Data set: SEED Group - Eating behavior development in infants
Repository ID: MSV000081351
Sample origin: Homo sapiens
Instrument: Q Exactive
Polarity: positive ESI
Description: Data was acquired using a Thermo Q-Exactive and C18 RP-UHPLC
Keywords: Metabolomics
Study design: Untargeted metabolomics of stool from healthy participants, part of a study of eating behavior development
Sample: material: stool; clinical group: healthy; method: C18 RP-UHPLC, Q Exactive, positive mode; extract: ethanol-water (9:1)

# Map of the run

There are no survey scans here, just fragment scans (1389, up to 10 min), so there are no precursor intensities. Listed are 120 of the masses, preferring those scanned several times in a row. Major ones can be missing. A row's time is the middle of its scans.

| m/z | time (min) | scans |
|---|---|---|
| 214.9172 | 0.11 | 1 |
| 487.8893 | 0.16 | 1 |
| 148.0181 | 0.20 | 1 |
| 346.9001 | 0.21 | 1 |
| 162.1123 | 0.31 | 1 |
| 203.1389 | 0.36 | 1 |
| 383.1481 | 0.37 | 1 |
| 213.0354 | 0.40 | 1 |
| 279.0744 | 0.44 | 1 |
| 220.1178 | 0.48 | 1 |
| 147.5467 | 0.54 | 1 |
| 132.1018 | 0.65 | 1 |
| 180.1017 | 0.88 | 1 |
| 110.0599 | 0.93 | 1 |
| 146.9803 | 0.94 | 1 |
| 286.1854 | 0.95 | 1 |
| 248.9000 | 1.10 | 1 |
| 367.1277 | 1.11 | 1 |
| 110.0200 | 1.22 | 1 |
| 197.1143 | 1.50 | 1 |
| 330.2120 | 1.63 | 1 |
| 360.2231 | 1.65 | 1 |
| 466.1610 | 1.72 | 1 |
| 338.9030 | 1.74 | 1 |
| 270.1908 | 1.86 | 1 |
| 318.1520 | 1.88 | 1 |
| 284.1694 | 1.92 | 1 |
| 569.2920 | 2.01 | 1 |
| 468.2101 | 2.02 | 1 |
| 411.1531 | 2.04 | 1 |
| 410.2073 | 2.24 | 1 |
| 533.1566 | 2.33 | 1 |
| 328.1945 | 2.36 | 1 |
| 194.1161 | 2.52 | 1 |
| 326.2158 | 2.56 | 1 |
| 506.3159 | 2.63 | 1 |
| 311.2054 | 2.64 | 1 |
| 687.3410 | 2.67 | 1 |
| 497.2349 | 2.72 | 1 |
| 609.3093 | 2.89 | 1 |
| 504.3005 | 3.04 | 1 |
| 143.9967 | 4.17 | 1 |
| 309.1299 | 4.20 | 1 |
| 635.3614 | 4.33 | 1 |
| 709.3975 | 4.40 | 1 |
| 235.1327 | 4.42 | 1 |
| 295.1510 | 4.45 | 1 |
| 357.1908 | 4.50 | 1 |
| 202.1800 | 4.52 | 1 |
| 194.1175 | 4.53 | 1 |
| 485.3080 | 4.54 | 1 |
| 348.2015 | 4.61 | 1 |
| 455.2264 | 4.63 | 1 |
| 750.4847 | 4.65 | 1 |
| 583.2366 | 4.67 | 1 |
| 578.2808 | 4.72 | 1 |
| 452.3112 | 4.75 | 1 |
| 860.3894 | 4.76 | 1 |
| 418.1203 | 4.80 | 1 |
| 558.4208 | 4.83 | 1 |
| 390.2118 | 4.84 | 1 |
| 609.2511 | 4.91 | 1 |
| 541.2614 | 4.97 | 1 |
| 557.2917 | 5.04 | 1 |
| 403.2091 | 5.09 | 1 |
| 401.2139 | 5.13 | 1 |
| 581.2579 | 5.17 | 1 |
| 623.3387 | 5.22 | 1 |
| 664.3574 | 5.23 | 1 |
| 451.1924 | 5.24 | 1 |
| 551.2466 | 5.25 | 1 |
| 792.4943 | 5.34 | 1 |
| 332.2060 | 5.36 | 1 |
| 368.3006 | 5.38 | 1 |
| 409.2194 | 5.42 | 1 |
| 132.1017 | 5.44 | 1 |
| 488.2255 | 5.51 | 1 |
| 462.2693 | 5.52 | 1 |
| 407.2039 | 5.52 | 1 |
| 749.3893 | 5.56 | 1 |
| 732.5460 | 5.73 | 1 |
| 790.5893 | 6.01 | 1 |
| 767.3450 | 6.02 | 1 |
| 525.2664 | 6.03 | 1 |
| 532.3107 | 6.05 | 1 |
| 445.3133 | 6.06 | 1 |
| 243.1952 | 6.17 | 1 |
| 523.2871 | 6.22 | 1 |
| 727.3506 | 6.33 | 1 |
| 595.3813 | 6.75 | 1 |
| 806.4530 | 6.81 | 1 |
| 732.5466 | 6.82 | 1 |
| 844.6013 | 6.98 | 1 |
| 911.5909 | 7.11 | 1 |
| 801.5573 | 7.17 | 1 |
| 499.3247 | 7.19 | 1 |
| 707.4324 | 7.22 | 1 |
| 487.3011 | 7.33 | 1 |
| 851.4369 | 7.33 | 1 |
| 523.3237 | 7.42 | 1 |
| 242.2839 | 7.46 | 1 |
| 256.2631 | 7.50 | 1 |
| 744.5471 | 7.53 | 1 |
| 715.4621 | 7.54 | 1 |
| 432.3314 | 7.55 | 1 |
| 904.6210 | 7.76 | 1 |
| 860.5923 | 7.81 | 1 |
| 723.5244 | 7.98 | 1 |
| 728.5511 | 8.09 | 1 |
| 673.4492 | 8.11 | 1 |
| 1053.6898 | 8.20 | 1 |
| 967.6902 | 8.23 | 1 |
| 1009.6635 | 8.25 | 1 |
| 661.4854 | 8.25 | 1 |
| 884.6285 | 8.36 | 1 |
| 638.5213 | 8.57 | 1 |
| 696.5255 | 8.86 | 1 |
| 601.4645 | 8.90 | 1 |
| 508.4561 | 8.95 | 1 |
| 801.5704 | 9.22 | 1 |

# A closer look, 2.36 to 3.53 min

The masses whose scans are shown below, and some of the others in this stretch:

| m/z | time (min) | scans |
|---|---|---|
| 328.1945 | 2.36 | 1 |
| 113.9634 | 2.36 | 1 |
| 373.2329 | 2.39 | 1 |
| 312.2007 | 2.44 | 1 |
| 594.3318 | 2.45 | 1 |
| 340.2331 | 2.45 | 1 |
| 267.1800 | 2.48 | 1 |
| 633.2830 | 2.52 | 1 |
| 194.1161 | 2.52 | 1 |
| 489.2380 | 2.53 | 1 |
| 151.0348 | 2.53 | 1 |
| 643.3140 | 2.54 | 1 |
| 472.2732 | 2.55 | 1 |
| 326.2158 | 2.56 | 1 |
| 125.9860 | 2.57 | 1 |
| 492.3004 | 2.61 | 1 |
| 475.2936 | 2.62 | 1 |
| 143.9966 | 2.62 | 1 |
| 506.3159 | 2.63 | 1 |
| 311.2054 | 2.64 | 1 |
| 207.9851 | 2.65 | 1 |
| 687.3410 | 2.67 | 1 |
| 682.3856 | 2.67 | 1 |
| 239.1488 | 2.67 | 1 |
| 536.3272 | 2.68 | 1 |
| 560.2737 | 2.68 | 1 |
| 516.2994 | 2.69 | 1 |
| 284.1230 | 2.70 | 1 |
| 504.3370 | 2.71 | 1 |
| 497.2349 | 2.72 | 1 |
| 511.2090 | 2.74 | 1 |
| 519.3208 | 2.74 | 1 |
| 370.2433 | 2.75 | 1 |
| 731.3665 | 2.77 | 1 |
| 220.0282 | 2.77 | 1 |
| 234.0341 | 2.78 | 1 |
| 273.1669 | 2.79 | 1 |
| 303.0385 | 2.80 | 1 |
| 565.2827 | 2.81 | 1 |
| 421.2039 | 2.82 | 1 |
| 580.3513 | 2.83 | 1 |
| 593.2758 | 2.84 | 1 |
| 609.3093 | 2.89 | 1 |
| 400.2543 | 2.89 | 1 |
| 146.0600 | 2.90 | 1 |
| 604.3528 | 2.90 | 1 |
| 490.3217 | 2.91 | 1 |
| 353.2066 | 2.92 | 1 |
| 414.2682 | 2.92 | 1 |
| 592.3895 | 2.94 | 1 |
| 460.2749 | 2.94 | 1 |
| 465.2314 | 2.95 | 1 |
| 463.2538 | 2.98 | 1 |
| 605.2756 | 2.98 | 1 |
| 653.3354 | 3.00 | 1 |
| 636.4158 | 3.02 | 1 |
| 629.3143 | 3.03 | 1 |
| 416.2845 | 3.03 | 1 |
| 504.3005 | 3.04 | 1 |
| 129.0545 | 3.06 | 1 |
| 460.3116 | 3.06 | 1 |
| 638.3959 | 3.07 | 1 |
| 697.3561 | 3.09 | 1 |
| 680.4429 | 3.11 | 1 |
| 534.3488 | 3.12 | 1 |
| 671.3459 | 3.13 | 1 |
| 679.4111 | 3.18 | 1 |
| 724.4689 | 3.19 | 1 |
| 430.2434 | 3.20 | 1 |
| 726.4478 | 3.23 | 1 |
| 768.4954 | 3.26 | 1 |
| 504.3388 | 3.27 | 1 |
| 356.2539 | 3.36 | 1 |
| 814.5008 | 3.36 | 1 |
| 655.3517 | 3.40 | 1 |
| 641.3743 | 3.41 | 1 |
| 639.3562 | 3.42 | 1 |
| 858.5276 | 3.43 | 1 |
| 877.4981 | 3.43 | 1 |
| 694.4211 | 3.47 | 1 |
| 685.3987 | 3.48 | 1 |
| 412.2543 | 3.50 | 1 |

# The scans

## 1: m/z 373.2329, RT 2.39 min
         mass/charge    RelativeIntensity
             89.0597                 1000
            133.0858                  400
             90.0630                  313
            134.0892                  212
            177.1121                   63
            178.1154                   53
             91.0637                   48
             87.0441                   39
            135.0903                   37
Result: Fragments with one fitting formula: 89.0597 C4H9O2+. Often a marker: 89.0597 (polyethylene glycol unit); isomers are possible.

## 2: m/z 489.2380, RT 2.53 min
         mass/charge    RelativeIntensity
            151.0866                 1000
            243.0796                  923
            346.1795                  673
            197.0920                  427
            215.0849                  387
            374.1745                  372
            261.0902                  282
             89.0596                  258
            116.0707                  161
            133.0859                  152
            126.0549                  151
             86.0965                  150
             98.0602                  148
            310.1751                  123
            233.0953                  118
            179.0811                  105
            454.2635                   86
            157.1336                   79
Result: Fragments with one fitting formula: 157.1336 C8H17N2O+, 151.0866 C8H11N2O+, 126.0549 C6H8NO2+, 116.0707 C5H10NO2+, 98.0602 C5H8NO+, 89.0596 C4H9O2+, 86.0965 C5H12N+. Often a marker: 89.0596 (polyethylene glycol unit), 86.0965 (leucine or isoleucine immonium); isomers are possible.

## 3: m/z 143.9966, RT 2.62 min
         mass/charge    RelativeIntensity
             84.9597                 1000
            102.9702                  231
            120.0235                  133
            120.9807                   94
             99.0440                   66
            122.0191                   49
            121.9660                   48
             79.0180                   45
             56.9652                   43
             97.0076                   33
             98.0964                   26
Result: Likely inorganic or metal-containing ion.

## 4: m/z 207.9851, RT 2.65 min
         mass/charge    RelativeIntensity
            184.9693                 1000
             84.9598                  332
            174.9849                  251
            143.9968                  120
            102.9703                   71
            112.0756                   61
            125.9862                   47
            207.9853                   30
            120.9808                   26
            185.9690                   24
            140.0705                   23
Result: Likely inorganic or metal-containing ion.

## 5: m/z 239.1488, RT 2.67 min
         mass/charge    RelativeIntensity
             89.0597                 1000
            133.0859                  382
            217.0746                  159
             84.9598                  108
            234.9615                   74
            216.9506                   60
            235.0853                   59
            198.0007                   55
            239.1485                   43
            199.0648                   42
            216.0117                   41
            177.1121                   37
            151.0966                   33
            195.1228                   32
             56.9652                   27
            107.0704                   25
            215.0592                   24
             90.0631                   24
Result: [M+H]+ of C10H22O6, probably pentaethylene glycol, OCCOCCOCCOCCOCCO. Class: Organooxygen compounds.
Candidates for C10H22O6 [M+H]+, with the chance of each:
  0.86 pentaethylene glycol, OCCOCCOCCOCCOCCO
  0.14 something else
Annotated peaks:
  m/z 239.1485 C10H23O6+ (precursor)
  m/z 89.0597 C4H9O2+ (piece *CCOCCO)

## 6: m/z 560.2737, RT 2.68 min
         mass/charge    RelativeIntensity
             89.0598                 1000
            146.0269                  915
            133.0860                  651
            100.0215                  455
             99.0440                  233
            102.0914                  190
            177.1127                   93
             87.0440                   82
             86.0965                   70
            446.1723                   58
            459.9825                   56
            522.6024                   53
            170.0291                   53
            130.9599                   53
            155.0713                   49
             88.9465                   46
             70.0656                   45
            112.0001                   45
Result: Fragments with one fitting formula: 102.0914 C5H12NO+, 99.0440 C5H7O2+, 89.0598 C4H9O2+, 87.0440 C4H7O2+, 86.0965 C5H12N+. Often a marker: 89.0598 (polyethylene glycol unit); isomers are possible.

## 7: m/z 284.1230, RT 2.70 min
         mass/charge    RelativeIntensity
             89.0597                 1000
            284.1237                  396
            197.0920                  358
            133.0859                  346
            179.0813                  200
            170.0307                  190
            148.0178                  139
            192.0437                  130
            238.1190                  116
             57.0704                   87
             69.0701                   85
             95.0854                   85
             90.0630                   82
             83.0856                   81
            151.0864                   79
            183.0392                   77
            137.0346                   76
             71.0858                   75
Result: Ion C12H18N3O5+, likely [M+H]+ of C12H17N3O5; structure open. Class: Carboxylic acids and derivatives. This scan alone may not settle the call.
Annotated peaks:
  m/z 284.1237 C12H18N3O5+ (precursor)
  m/z 238.1190 C11H16N3O3+ (loss of CH2O2)
  m/z 197.0920 C9H13N2O3+ (loss of C3H5NO2)
  m/z 183.0392 C7H7N2O4+
  m/z 179.0813 C9H11N2O2+
  m/z 151.0864 C8H11N2O+
  m/z 137.0346 C6H5N2O2+
  m/z 95.0854 C7H11+
  m/z 89.0597 C4H9O2+
  m/z 83.0856 C6H11+
  m/z 71.0858 C5H11+
  m/z 69.0701 C5H9+
  m/z 57.0704 C4H9+

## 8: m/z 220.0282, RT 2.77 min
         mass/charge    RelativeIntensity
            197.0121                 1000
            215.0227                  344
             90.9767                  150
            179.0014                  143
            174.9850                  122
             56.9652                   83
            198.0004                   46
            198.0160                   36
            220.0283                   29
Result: Likely metal adduct ion.

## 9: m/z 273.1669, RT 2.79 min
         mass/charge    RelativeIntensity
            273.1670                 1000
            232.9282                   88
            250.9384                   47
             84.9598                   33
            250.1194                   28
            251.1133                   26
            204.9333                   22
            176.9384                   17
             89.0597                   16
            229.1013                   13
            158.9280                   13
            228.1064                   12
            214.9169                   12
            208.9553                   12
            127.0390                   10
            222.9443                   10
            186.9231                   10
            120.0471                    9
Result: Ion formula C12H26NaO5+; adduct and structure open. Another ion of the same compound would help confirm this.

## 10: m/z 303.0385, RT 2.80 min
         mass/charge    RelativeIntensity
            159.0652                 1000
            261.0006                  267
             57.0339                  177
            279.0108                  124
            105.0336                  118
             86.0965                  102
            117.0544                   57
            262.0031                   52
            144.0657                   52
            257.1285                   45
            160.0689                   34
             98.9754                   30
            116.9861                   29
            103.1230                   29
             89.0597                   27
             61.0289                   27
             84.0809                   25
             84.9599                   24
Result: Fragments with one fitting formula: 144.0657 C6H10NO3+, 117.0544 C5H9O3+, 86.0965 C5H12N+, 57.0339 C3H5O+.

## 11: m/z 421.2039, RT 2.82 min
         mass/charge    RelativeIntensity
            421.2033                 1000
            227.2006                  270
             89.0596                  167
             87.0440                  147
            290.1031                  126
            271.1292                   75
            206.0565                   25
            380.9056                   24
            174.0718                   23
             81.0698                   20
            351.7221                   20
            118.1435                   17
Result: [M+Na]+ of C17H34O10; best candidate, uncertain: COC(=O)COCCOCCOCCOCCOCCOCCOCCO. Another ion of the same compound would help confirm this.
Annotated peaks:
  m/z 421.2033 C17H34NaO10+ (precursor)
  m/z 227.2006 C14H27O2+
  m/z 89.0596 C4H9O2+
  m/z 87.0440 C4H7O2+
  m/z 81.0698 C6H9+

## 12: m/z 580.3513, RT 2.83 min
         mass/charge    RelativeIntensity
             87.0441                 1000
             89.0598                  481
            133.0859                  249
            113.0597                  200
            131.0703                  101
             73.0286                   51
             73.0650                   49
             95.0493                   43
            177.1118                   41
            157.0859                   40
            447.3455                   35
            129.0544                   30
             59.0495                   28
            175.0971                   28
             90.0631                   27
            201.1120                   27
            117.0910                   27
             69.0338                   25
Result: Ion formula probably C24H54NO14+. Class: Organooxygen compounds.
Candidates for C24H50O14 [M+NH4]+, with the chance of each:
  0.20 OCCOCCOCCOCCOCCOCCOCCOCCOCCOCCOCCOCCOO
  0.04 OCCOCCOCCOCCOCCOCCOOCCOCCOCCOCCOCCOCCO
  0.76 something else
Annotated peaks:
  m/z 157.0859 C8H13O3+
  m/z 131.0703 C6H11O3+
  m/z 113.0597 C6H9O2+
  m/z 95.0493 C6H7O+
  m/z 89.0598 C4H9O2+
  m/z 87.0441 C4H7O2+
  m/z 73.0650 C4H9O+
  m/z 73.0286 C3H5O2+

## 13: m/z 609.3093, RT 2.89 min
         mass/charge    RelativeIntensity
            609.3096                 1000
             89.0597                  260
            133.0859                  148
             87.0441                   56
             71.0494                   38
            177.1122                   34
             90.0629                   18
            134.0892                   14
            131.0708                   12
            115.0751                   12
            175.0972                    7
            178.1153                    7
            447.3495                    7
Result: Ion C26H50NaO14+, likely [M+Na]+ of C26H50O14; structure open. Another ion of the same compound would help confirm this.
Annotated peaks:
  m/z 609.3096 C26H50NaO14+ (precursor)
  m/z 131.0708 C6H11O3+
  m/z 115.0751 C6H11O2+
  m/z 89.0597 C4H9O2+
  m/z 87.0441 C4H7O2+
  m/z 71.0494 C4H7O+

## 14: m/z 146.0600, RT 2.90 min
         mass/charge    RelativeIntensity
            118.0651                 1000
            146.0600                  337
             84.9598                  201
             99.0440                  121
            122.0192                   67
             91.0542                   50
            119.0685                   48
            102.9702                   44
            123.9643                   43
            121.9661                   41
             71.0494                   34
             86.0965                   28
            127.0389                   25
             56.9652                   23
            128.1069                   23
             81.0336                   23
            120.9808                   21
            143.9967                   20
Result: Ion formula C9H8NO+; adduct and structure open. This scan alone may not settle the call.
Annotated peaks:
  m/z 146.0600 C9H8NO+ (precursor)
  m/z 118.0651 C8H8N+ (loss of CO)
  m/z 91.0542 C7H7+ (loss of C2HNO)

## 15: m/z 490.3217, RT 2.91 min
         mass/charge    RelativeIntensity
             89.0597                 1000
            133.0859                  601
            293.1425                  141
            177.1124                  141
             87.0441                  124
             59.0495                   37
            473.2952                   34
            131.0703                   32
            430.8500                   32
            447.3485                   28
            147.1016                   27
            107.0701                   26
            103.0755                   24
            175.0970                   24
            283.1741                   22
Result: [M+NH4]+ of C21H44O11, probably COCCOCCOCCOCCOCCOCCOCCOCCOCCOCCO. Class: Organooxygen compounds.
Candidates for C21H44O11 [M+NH4]+, with the chance of each:
  0.72 COCCOCCOCCOCCOCCOCCOCCOCCOCCOCCO
  0.28 something else
Annotated peaks:
  m/z 89.0597 C4H9O2+
  m/z 87.0441 C4H7O2+

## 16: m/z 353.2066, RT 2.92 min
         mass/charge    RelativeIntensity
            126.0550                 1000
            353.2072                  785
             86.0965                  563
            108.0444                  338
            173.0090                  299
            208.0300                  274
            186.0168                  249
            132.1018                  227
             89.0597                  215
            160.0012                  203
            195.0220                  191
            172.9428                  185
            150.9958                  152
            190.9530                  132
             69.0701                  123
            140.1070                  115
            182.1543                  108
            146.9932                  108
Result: Ion formula probably C18H29N2O5+.
Annotated peaks:
  m/z 353.2072 C18H29N2O5+ (precursor)
  m/z 182.1543 C11H20NO+
  m/z 140.1070 C8H14NO+
  m/z 132.1018 C6H14NO2+
  m/z 126.0550 C6H8NO2+
  m/z 108.0444 C6H6NO+
  m/z 86.0965 C5H12N+
  m/z 69.0701 C5H9+

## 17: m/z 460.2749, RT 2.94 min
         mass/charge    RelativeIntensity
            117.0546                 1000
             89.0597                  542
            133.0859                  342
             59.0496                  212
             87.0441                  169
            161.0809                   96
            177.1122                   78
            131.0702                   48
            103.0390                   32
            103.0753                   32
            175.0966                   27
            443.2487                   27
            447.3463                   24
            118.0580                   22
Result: [M+NH4]+ of C19H38O11, probably COC(=O)COCCOCCOCCOCCOCCOCCOCCOCCO. Class: Carboxylic acids and derivatives.
Candidates for C19H38O11 [M+NH4]+, with the chance of each:
  0.73 COC(=O)COCCOCCOCCOCCOCCOCCOCCOCCO
  0.05 O=C(O)CCOCCOCCOCCOCCOCCOCCOCCOCCO
  0.22 something else
Annotated peaks:
  m/z 161.0809 C7H13O4+
  m/z 131.0702 C6H11O3+
  m/z 117.0546 C5H9O3+
  m/z 89.0597 C4H9O2+ (piece *CCOCCO)
  m/z 87.0441 C4H7O2+
  m/z 59.0496 C3H7O+

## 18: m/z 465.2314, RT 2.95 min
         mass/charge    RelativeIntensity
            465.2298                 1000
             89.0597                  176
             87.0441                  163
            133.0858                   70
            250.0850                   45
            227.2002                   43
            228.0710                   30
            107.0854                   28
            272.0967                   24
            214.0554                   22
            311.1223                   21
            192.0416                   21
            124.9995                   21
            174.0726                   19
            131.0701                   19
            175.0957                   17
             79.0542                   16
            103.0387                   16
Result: Comes out with scan 17, and the two masses fit one molecule, C19H38O11, as [M+NH4]+ there and [M+Na]+ here. So this ion is probably C19H38NaO11+.
Annotated peaks:
  m/z 465.2298 C19H38NaO11+ (precursor)
  m/z 227.2002 C14H27O2+
  m/z 192.0416 C10H8O4+•
  m/z 175.0957 C8H15O4+
  m/z 131.0701 C6H11O3+
  m/z 107.0854 C8H11+
  m/z 103.0387 C4H7O3+
  m/z 89.0597 C4H9O2+
  m/z 87.0441 C4H7O2+
  m/z 79.0542 C6H7+

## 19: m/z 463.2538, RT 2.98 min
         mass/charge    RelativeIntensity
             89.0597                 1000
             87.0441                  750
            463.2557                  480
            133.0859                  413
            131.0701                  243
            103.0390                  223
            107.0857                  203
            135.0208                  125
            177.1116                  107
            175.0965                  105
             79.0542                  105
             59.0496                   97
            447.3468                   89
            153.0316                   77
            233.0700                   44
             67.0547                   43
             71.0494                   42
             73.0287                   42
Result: Ion formula probably C22H39O10+.
Candidates for C22H38O10 [M+H]+, with the chance of each:
  0.14 OCCOCCOCCOCCOc1ccc(OCCOCCOCCOCCO)cc1
  0.07 OCCOCCOCCOCCOc1cccc(OCCOCCOCCOCCO)c1
  0.03 OCCOCCOCCOCCOCCOCCOCCOC(CO)Oc1ccccc1
  0.76 something else
Annotated peaks:
  m/z 463.2557 C22H39O10+ (precursor)
  m/z 175.0965 C8H15O4+
  m/z 131.0701 C6H11O3+
  m/z 107.0857 C8H11+
  m/z 103.0390 C4H7O3+
  m/z 89.0597 C4H9O2+
  m/z 87.0441 C4H7O2+
  m/z 79.0542 C6H7+
  m/z 73.0287 C3H5O2+
  m/z 71.0494 C4H7O+
  m/z 67.0547 C5H7+
  m/z 59.0496 C3H7O+

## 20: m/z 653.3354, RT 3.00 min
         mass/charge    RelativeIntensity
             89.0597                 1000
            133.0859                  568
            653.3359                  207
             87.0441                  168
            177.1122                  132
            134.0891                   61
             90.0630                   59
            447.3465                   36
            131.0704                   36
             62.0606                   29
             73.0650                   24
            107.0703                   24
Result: Candidate ion formulas, none certain: C30H53O15+, score 0.52. The first would be C30H52O15 as [M+H]+. Under C30H53O15+: assigned product ions: 89.0597 C4H9O2+, 87.0441 C4H7O2+.

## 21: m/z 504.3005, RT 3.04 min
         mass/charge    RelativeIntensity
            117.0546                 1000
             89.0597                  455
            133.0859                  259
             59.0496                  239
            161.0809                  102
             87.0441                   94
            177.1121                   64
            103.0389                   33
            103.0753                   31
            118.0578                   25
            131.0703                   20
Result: [M+NH4]+ of C21H42O12, probably COC(=O)COCCOCCOCCOCCOCCOCCOCCOCCOCCO.
Candidates for C21H42O12 [M+NH4]+, with the chance of each:
  0.78 COC(=O)COCCOCCOCCOCCOCCOCCOCCOCCOCCO
  0.22 something else
Annotated peaks:
  m/z 161.0809 C7H13O4+
  m/z 117.0546 C5H9O3+
  m/z 89.0597 C4H9O2+ (piece *CCOCCO)
  m/z 87.0441 C4H7O2+
  m/z 59.0496 C3H7O+

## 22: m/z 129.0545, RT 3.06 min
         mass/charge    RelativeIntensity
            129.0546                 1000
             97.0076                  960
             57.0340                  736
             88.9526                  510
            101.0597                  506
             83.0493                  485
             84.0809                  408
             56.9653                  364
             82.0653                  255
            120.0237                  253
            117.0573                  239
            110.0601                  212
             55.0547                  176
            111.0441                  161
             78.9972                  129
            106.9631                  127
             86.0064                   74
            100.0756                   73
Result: Mass differences fit H2O to 111.0441, CO to 101.0597, CH2O2 to 83.0493, C2H2O3 to 55.0547. Fragments with one fitting formula: 111.0441 C6H7O2+, 101.0597 C5H9O2+, 83.0493 C5H7O+, 57.0340 C3H5O+, 55.0547 C4H7+.

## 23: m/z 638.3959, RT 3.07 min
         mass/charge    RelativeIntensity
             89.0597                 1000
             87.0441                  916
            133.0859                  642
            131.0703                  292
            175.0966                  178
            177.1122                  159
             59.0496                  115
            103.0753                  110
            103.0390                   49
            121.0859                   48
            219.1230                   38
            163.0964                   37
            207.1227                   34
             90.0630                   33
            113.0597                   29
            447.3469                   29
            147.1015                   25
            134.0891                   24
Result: Ion C27H60NO15+, likely [M+NH4]+ of C27H56O15; structure open.
Annotated peaks:
  m/z 175.0966 C8H15O4+
  m/z 131.0703 C6H11O3+
  m/z 121.0859 C5H13O3+
  m/z 103.0753 C5H11O2+
  m/z 103.0390 C4H7O3+
  m/z 89.0597 C4H9O2+
  m/z 87.0441 C4H7O2+
  m/z 59.0496 C3H7O+

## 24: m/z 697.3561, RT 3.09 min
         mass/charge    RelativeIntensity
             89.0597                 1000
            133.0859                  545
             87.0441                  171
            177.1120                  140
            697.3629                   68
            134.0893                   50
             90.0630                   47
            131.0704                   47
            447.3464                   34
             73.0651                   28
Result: Candidate ion formulas, none certain: C39H53O11+, score 0.63. The first would be C39H52O11 as [M+H]+. Under C39H53O11+: assigned ions: 131.0704 C6H11O3+, 87.0441 C4H7O2+.

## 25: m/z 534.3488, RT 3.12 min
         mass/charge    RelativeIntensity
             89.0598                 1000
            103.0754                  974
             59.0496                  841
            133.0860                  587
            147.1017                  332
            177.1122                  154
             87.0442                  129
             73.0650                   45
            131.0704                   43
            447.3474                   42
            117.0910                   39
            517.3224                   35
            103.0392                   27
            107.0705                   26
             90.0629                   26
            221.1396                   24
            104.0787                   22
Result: [M+NH4]+ of C23H48O12, probably COCCOCCOCCOCCOCCOCCOCCOCCOCCOCCOCCO. Class: Organooxygen compounds.
Candidates for C23H48O12 [M+NH4]+, with the chance of each:
  0.72 COCCOCCOCCOCCOCCOCCOCCOCCOCCOCCOCCO
  0.28 something else
Annotated peaks:
  m/z 147.1017 C7H15O3+ (piece *CCOCCOCCOC)
  m/z 131.0704 C6H11O3+
  m/z 103.0754 C5H11O2+ (piece *CCOCCOC)
  m/z 89.0598 C4H9O2+
  m/z 87.0442 C4H7O2+
  m/z 73.0650 C4H9O+
  m/z 59.0496 C3H7O+

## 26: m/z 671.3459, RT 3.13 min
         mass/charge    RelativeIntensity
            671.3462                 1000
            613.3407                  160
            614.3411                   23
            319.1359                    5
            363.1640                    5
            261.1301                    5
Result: Ion formula probably C28H56NaO16+. This scan alone may not settle the call.

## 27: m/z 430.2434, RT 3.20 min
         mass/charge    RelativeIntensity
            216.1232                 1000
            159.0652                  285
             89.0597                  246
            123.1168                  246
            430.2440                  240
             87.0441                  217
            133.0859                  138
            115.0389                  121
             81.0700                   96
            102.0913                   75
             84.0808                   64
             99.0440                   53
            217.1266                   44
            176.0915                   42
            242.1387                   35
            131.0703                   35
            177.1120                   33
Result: [M+H]+ of C21H35NO8, probably COC(=O)CCC(=O)OCCN1C(C)(C)CC(OC(=O)CCC(=O)OC)CC1(C)C.
Candidates for C21H35NO8 [M+H]+, with the chance of each:
  0.75 COC(=O)CCC(=O)OCCN1C(C)(C)CC(OC(=O)CCC(=O)OC)CC1(C)C
  0.25 something else
Annotated peaks:
  m/z 430.2440 C21H36NO8+ (precursor)
  m/z 216.1232 C10H18NO4+
  m/z 176.0915 C7H14NO4+
  m/z 159.0652 C7H11O4+ (piece *CCOC(=O)CCC(=O)OC)
  m/z 123.1168 C9H15+
  m/z 115.0389 C5H7O3+ (piece *C(=O)CCC(=O)OC)
  m/z 102.0913 C5H12NO+
  m/z 99.0440 C5H7O2+
  m/z 89.0597 C4H9O2+ (piece *CCC(=O)OC)
  m/z 87.0441 C4H7O2+ (piece *CCC(=O)OC)
  m/z 84.0808 C5H10N+ tetrahydropyridinium (piperidine type)
  m/z 81.0700 C6H9+

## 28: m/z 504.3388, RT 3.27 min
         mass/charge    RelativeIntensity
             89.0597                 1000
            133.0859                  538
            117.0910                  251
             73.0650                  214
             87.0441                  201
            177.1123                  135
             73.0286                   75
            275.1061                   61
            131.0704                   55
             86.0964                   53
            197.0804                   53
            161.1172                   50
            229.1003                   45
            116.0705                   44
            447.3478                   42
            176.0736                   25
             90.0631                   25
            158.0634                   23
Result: [M+NH4]+ of C22H46O11; best candidate, uncertain: CCOCCOCCOCCOCCOCCOCCOCCOCCOCCOCCO. Class: Organooxygen compounds.
Candidates for C22H46O11 [M+NH4]+, with the chance of each:
  0.59 CCOCCOCCOCCOCCOCCOCCOCCOCCOCCOCCO
  0.41 something else
Annotated peaks:
  m/z 197.0804 C10H13O4+
  m/z 161.1172 C8H17O3+
  m/z 131.0704 C6H11O3+
  m/z 117.0910 C6H13O2+
  m/z 89.0597 C4H9O2+
  m/z 87.0441 C4H7O2+
  m/z 73.0650 C4H9O+
  m/z 73.0286 C3H5O2+

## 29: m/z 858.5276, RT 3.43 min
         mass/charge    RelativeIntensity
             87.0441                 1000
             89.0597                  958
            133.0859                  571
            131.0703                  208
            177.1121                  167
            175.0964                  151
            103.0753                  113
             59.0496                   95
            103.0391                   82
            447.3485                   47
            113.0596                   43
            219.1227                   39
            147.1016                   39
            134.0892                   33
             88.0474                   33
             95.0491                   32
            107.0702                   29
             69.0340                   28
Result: Ion formula probably C37H80NO20+.
Annotated peaks:
  m/z 175.0964 C8H15O4+
  m/z 131.0703 C6H11O3+
  m/z 113.0596 C6H9O2+
  m/z 103.0753 C5H11O2+
  m/z 103.0391 C4H7O3+
  m/z 89.0597 C4H9O2+
  m/z 87.0441 C4H7O2+
  m/z 59.0496 C3H7O+

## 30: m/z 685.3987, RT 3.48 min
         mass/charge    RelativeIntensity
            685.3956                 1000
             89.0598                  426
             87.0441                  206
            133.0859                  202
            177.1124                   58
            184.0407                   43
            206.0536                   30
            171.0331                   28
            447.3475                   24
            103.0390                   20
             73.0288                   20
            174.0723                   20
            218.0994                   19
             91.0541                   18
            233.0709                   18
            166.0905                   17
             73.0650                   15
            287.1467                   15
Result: Fragments with one fitting formula: 89.0598 C4H9O2+, 87.0441 C4H7O2+. Often a marker: 89.0598 (polyethylene glycol unit); isomers are possible.

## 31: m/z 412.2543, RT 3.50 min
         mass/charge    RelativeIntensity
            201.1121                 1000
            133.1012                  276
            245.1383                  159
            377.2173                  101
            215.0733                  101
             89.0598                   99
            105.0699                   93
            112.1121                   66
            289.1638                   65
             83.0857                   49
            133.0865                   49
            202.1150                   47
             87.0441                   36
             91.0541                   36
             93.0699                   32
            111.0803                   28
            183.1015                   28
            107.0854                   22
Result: Ion C18H38NO9+, likely [M+NH4]+ of C18H34O9; structure open.
Candidates for C18H34O9 [M+NH4]+, with the chance of each:
  0.15 O=C(O)CCCCCCC(=O)OCCOCCOCCOCCOCCO (in silico)
  0.85 something else
Annotated peaks:
  m/z 377.2173 C18H33O8+ (loss of H2O + NH3)
  m/z 201.1121 C10H17O4+
  m/z 105.0699 C8H9+
  m/z 89.0598 C4H9O2+
  m/z 83.0857 C6H11+

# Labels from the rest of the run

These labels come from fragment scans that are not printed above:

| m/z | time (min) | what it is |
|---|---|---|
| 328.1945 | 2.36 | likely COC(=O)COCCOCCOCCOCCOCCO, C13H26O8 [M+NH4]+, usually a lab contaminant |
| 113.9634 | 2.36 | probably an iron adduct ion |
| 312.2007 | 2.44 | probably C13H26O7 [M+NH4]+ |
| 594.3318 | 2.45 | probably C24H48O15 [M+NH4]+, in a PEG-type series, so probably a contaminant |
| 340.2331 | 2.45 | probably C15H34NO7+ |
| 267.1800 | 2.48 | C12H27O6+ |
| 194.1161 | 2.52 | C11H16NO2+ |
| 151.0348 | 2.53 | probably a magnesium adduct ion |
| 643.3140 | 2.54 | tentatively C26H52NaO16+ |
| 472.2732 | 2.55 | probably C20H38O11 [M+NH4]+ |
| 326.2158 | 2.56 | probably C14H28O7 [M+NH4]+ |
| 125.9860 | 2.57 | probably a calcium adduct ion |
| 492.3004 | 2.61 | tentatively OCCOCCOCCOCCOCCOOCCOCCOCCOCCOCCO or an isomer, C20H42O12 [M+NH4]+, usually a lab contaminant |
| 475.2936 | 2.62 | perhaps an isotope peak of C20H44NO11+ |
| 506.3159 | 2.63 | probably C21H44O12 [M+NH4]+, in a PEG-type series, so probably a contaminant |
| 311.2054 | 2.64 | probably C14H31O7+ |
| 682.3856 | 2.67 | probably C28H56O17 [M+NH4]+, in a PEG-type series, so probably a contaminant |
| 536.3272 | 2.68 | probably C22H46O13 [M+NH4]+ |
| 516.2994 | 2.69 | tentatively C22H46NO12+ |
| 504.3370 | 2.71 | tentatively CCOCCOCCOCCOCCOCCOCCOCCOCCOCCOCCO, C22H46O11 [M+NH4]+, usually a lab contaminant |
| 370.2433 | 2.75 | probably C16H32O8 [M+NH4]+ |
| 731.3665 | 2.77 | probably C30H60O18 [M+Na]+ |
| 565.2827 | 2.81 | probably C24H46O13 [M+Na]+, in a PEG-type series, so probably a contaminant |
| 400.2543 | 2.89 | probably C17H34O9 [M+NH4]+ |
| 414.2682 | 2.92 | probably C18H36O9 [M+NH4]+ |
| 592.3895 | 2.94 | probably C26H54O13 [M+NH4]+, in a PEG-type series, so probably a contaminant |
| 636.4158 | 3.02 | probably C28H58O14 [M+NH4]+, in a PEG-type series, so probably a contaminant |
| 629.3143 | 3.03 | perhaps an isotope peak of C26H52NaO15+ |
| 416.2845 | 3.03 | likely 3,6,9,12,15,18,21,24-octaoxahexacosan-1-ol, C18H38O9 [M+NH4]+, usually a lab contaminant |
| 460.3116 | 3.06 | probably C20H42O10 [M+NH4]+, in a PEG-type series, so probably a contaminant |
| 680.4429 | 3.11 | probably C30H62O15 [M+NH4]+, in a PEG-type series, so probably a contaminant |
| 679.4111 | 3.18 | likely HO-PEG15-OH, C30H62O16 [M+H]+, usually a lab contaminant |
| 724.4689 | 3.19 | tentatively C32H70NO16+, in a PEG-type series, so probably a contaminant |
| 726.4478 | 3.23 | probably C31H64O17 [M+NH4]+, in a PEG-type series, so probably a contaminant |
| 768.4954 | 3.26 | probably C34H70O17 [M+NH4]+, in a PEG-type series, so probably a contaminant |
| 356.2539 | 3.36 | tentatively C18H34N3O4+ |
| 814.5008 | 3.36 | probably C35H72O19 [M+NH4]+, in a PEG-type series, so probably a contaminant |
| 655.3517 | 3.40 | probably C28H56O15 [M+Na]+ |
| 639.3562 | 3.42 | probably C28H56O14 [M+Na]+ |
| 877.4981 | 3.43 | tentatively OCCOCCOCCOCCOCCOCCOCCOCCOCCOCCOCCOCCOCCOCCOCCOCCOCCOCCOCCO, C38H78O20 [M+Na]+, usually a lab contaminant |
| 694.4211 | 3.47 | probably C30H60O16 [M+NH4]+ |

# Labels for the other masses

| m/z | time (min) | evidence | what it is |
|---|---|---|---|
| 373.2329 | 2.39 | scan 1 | unknown |
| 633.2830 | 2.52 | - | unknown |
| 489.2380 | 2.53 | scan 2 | unknown |
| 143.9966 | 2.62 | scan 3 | probably an inorganic or metal-containing ion |
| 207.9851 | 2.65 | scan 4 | probably an inorganic or metal-containing ion |
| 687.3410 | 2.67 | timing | probably [M+Na]+ of the molecule that gives 682.3856 (C28H56O17), in a PEG-type series, so probably a contaminant |
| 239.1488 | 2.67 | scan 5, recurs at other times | likely pentaethylene glycol, C10H22O6 [M+H]+, usually a lab contaminant (perhaps background, or a peak's tail) |
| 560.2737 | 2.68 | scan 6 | unknown |
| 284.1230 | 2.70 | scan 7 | probably C12H17N3O5 [M+H]+ |
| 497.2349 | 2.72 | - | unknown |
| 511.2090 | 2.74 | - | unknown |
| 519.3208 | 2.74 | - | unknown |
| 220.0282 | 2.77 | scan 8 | probably a metal adduct ion |
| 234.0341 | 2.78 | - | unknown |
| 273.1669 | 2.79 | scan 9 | probably C12H26NaO5+ |
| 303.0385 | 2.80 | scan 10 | unknown |
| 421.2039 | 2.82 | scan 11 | tentatively COC(=O)COCCOCCOCCOCCOCCOCCOCCO, C17H34O10 [M+Na]+, usually a lab contaminant |
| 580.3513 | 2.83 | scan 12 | tentatively C24H54NO14+ |
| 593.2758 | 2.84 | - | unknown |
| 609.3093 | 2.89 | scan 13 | probably C26H50O14 [M+Na]+, in a PEG-type series, so probably a contaminant |
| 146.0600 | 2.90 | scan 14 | probably C9H8NO+ |
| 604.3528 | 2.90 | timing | probably [M+NH4]+ of the molecule that gives 609.3093 (C26H50O14), in a PEG-type series, so probably a contaminant |
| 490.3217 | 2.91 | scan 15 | likely COCCOCCOCCOCCOCCOCCOCCOCCOCCOCCO, C21H44O11 [M+NH4]+, usually a lab contaminant |
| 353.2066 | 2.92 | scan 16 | tentatively C18H29N2O5+ |
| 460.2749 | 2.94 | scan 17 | likely COC(=O)COCCOCCOCCOCCOCCOCCOCCOCCO, C19H38O11 [M+NH4]+, usually a lab contaminant |
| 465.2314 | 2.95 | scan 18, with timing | probably [M+Na]+ of the molecule that gives 460.2749 (likely COC(=O)COCCOCCOCCOCCOCCOCCOCCOCCO), usually a lab contaminant |
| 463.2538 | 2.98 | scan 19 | tentatively C22H39O10+ |
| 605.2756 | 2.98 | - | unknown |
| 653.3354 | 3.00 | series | probably an ethoxylated polymer, one of a series 44.026 Da apart in neutral mass |
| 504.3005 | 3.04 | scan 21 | likely COC(=O)COCCOCCOCCOCCOCCOCCOCCOCCOCCO, C21H42O12 [M+NH4]+, usually a lab contaminant |
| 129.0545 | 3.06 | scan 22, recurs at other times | unknown (perhaps background, or a peak's tail) |
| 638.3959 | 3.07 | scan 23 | probably C27H56O15 [M+NH4]+, in a PEG-type series, so probably a contaminant |
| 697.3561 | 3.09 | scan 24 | unknown |
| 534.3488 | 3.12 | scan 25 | likely COCCOCCOCCOCCOCCOCCOCCOCCOCCOCCOCCO, C23H48O12 [M+NH4]+, usually a lab contaminant |
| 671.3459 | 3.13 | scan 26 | tentatively C28H56NaO16+ |
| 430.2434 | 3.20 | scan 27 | likely COC(=O)CCC(=O)OCCN1C(C)(C)CC(OC(=O)CCC(=O)OC)CC1(C)C, C21H35NO8 [M+H]+, usually a lab contaminant |
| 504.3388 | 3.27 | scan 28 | tentatively CCOCCOCCOCCOCCOCCOCCOCCOCCOCCOCCO, C22H46O11 [M+NH4]+, usually a lab contaminant |
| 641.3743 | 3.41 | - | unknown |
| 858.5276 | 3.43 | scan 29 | tentatively C37H80NO20+, in a PEG-type series, so probably a contaminant |
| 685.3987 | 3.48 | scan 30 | unknown |
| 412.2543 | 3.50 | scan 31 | probably C18H34O9 [M+NH4]+ |

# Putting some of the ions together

- At 2.67 min, 2 masses probably come from one molecule, C28H56O17, in a PEG-type series, so probably a contaminant: 682.3856 [M+NH4]+ and 687.3410 [M+Na]+.
- At 2.89 min, 2 masses probably come from one molecule, C26H50O14, in a PEG-type series, so probably a contaminant: 609.3093 [M+Na]+ and 604.3528 [M+NH4]+.
- At 2.94 min, 2 masses probably come from one molecule, likely COC(=O)COCCOCCOCCOCCOCCOCCOCCOCCO (C19H38O11), usually a lab contaminant: 460.2749 [M+NH4]+ and 465.2314 [M+Na]+.